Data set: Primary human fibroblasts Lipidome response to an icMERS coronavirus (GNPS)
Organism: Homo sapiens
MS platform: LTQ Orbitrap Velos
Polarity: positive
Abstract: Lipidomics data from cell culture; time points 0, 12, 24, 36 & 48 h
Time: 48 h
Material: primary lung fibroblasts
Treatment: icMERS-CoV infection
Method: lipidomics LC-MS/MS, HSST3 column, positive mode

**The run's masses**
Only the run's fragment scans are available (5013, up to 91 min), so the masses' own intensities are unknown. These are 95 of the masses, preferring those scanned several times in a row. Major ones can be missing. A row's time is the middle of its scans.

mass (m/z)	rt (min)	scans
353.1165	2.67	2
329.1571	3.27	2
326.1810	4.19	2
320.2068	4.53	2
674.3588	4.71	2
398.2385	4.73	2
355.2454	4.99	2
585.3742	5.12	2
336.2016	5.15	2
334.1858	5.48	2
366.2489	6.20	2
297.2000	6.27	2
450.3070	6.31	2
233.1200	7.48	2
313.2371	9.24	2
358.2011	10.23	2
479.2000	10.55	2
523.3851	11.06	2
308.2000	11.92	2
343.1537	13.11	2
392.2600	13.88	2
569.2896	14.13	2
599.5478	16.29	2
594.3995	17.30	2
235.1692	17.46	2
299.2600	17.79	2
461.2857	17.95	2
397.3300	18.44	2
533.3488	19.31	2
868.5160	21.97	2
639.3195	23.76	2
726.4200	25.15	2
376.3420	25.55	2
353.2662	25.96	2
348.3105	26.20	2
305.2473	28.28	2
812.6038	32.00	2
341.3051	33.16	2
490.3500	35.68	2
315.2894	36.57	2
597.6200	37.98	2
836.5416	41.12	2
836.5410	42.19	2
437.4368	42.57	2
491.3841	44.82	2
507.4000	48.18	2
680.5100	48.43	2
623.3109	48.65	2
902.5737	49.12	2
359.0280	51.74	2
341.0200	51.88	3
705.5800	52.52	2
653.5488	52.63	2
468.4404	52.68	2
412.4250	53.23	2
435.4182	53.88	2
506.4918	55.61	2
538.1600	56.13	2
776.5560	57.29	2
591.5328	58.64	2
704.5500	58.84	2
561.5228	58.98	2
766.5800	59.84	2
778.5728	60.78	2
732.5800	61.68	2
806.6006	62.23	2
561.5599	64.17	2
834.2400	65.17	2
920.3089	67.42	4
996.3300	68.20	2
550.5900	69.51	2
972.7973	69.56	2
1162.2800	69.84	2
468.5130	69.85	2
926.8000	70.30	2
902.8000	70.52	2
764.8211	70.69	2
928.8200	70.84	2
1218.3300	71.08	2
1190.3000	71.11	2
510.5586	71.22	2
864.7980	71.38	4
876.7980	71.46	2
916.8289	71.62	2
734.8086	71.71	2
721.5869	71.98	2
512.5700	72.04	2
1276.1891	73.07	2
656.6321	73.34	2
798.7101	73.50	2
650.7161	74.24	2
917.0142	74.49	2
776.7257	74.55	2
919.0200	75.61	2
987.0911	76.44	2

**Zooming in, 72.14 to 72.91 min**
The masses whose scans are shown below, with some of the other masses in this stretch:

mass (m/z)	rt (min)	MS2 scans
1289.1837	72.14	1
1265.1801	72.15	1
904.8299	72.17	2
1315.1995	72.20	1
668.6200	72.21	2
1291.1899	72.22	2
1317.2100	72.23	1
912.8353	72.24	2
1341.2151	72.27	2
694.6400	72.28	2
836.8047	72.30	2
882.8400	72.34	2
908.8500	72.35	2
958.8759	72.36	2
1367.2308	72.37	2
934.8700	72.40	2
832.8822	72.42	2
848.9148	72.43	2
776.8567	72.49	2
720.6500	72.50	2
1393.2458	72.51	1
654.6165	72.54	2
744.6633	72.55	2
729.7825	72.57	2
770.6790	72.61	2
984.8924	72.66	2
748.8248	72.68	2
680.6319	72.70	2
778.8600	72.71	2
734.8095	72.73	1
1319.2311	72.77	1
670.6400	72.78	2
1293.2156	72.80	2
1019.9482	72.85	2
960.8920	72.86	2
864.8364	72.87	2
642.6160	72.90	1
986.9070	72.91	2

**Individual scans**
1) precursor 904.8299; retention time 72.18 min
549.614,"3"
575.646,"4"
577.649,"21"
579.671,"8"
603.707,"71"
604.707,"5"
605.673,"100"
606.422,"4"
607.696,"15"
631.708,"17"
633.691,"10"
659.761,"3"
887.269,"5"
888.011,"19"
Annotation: Best ion formula, uncertain: C57H110NO6+.

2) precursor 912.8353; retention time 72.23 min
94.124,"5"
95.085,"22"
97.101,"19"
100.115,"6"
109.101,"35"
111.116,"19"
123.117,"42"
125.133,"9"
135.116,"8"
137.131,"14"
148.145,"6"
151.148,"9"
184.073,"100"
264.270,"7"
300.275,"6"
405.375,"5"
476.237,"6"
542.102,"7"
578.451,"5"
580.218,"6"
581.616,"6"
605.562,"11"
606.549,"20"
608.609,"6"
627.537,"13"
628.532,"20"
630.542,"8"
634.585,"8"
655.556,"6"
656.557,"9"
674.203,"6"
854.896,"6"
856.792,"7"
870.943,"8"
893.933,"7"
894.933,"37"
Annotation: Small ions: 151.148 C11H19+, 148.145 C6H18N3O+, 125.133 C9H17+, 123.117 C9H15+, 111.116 C8H15+, 109.101 C8H13+, 97.101 C7H13+, 95.085 C7H11+. Formula: undetermined. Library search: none.

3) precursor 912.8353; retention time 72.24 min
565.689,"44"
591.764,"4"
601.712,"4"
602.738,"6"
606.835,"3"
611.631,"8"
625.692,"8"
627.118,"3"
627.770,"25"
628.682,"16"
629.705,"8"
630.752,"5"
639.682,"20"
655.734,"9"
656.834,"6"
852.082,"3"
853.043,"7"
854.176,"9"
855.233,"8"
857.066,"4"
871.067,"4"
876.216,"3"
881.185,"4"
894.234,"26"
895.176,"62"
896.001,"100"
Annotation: Best ion formula, uncertain: C59H110NO5+. This scan alone may not settle the call.

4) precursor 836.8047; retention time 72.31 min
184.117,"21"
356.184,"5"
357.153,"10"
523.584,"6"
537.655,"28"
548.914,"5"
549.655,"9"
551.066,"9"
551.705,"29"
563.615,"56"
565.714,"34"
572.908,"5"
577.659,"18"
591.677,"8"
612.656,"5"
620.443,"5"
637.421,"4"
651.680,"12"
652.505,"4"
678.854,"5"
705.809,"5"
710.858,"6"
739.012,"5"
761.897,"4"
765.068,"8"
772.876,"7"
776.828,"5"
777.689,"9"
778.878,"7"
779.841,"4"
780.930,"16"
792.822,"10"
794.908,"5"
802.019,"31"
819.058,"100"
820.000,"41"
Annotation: Best ion formula, uncertain: C53H106NO5+.

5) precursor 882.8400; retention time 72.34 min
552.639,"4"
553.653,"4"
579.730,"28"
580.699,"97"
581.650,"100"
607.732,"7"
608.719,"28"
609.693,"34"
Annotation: Best ion formula, uncertain: C55H110NO6+. The selected precursor is its M+2 isotope peak.

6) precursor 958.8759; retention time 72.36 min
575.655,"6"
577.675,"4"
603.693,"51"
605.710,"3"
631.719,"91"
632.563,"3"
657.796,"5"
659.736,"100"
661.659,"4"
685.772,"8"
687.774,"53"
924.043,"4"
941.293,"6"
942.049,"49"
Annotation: Best ion formula, uncertain: C61H116NO6+.

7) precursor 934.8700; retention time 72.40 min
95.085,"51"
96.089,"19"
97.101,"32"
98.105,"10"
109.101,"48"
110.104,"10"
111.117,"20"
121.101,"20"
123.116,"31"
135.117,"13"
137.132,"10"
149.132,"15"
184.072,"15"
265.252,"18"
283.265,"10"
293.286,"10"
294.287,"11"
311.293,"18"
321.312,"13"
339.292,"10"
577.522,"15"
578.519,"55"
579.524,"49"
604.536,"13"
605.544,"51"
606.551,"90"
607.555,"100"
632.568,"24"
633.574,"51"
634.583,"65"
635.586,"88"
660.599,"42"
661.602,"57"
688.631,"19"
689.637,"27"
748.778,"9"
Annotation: Best ion formula, uncertain: C59H114NO6+. The selected precursor is its M+2 isotope peak.

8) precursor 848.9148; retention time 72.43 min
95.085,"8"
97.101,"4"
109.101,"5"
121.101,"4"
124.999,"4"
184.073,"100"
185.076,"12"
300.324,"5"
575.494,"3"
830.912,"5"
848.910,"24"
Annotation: Small ions: 109.101 C8H13+, 95.085 C7H11+. Formula: undetermined. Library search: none.

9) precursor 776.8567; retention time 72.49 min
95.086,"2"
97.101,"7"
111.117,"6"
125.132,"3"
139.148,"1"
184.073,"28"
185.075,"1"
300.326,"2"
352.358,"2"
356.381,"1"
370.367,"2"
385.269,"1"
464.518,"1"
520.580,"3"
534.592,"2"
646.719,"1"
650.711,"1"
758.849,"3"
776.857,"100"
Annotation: Precursor loses H2O to 758.849. Small ions: 125.132 C9H17+, 111.117 C8H15+, 97.101 C7H13+, 95.086 C7H11+. Formula: undetermined. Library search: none.

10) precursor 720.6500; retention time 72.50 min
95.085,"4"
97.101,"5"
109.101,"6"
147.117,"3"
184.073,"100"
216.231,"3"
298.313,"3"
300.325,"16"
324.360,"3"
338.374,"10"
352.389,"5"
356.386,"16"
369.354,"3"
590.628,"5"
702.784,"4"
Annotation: Small ions: 109.101 C8H13+, 97.101 C7H13+. Formula: undetermined. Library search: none.

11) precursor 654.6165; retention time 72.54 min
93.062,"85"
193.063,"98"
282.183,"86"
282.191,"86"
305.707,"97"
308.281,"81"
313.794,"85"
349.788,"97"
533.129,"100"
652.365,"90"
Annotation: Best ion formula, uncertain: C44H80NO2+. This scan alone may not settle the call.

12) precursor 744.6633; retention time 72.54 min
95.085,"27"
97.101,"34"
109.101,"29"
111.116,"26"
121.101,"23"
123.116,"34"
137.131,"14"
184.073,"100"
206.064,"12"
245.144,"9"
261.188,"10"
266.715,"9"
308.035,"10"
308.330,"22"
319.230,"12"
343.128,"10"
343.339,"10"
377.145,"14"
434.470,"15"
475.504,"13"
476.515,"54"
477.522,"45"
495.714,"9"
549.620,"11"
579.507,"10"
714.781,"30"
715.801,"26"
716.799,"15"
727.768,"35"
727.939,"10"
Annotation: Small ions: 123.116 C9H15+, 121.101 C9H13+, 111.116 C8H15+, 109.101 C8H13+, 97.101 C7H13+, 95.085 C7H11+. Formula: undetermined. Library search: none.

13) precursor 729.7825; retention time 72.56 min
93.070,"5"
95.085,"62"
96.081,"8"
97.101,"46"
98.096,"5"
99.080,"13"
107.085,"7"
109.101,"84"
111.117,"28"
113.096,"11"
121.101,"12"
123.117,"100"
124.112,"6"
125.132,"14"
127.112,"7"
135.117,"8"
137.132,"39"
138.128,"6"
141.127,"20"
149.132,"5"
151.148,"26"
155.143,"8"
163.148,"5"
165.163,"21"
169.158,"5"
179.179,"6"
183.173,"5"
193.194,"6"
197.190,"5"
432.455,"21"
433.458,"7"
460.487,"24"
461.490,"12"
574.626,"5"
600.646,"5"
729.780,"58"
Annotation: Small ions: 165.163 C12H21+, 151.148 C11H19+, 149.132 C11H17+, 138.128 C9H16N+, 137.132 C10H17+, 135.117 C10H15+, 125.132 C9H17+, 124.112 C8H14N+, 123.117 C9H15+, 121.101 C9H13+, 111.117 C8H15+, 109.101 C8H13+, 107.085 C8H11+, 97.101 C7H13+, 96.081 C6H10N+, 95.085 C7H11+, 93.070 C7H9+. Tentative formulas, best first: C51H101O+ 0.43. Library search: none.

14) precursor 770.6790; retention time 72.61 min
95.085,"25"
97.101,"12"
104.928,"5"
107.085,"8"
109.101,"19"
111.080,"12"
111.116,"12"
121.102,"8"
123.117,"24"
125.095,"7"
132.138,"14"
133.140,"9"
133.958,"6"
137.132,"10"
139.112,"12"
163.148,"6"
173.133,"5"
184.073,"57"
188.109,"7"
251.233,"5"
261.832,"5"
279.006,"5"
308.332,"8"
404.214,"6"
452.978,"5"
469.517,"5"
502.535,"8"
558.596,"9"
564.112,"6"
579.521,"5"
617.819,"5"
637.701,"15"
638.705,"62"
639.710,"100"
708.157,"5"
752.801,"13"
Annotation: Small ions: 163.148 C12H19+, 137.132 C10H17+, 132.138 C7H18NO+, 123.117 C9H15+, 121.102 C9H13+, 111.116 C8H15+, 109.101 C8H13+, 97.101 C7H13+, 95.085 C7H11+. Formula: undetermined. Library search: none.

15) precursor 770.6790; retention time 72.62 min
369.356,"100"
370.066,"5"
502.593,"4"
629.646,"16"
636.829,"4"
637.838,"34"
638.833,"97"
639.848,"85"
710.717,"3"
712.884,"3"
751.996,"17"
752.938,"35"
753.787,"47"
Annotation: Best ion formula, uncertain: C53H88NO2+.

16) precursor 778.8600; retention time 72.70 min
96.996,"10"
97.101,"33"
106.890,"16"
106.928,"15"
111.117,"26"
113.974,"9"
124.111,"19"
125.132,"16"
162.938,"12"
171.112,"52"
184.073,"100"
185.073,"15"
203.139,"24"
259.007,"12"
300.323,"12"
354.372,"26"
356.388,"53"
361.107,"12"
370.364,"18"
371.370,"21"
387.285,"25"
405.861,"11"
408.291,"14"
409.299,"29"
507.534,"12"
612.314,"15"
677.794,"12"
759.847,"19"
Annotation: Small ions: 125.132 C9H17+, 111.117 C8H15+, 97.101 C7H13+. Formula: undetermined. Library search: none.

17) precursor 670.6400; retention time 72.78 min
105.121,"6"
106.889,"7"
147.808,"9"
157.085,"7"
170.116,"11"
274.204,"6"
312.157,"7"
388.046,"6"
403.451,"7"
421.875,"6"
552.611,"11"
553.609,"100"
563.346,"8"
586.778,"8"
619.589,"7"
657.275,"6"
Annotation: Reads as inorganic or metal-containing ion.

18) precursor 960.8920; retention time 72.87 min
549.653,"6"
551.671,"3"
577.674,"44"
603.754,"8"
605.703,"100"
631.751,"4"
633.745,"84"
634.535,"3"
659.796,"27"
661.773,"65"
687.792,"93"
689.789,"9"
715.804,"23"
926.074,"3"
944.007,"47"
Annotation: Best ion formula, uncertain: C61H118NO6+. This scan alone may not settle the call.

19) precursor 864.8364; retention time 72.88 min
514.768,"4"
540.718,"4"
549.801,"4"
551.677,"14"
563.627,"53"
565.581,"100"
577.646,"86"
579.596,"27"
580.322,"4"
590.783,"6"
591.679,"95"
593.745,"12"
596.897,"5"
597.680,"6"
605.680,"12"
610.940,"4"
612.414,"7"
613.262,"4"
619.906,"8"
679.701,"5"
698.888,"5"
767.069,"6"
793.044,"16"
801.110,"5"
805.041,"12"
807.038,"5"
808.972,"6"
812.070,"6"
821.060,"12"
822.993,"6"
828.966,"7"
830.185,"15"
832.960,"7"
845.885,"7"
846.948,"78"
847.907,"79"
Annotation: Best ion formula, uncertain: C55H110NO5+.
Peak assignments: 679.701: C45H91O3+; 591.679: C42H87+

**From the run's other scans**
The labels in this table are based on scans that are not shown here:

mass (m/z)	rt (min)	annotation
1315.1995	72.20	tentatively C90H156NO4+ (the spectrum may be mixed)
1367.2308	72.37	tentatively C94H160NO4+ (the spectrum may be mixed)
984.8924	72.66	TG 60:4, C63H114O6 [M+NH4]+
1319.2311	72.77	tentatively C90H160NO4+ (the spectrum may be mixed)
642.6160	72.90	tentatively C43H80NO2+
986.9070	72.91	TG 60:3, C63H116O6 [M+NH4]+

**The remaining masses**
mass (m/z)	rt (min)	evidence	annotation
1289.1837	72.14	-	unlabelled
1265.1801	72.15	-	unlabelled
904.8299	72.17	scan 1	tentatively C57H110NO6+
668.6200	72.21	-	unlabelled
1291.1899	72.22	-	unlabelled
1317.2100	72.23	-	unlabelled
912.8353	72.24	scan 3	tentatively C59H110NO5+
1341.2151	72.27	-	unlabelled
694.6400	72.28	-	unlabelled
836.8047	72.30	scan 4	tentatively C53H106NO5+
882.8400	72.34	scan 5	perhaps an isotope peak of C55H110NO6+
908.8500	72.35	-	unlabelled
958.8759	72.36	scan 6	tentatively C61H116NO6+
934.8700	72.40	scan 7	perhaps an isotope peak of C59H114NO6+
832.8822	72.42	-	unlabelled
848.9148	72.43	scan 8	unlabelled
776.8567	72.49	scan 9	unlabelled
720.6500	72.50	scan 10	unlabelled
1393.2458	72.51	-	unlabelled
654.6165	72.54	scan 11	tentatively C44H80NO2+
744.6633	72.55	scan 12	unlabelled
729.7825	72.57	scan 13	unlabelled
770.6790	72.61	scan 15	tentatively C53H88NO2+
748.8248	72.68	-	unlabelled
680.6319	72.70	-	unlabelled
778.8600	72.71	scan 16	unlabelled
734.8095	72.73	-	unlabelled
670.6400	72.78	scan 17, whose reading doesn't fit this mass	unlabelled
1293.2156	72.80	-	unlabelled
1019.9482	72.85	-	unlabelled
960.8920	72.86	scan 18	tentatively C61H118NO6+
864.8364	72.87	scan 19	tentatively C55H110NO5+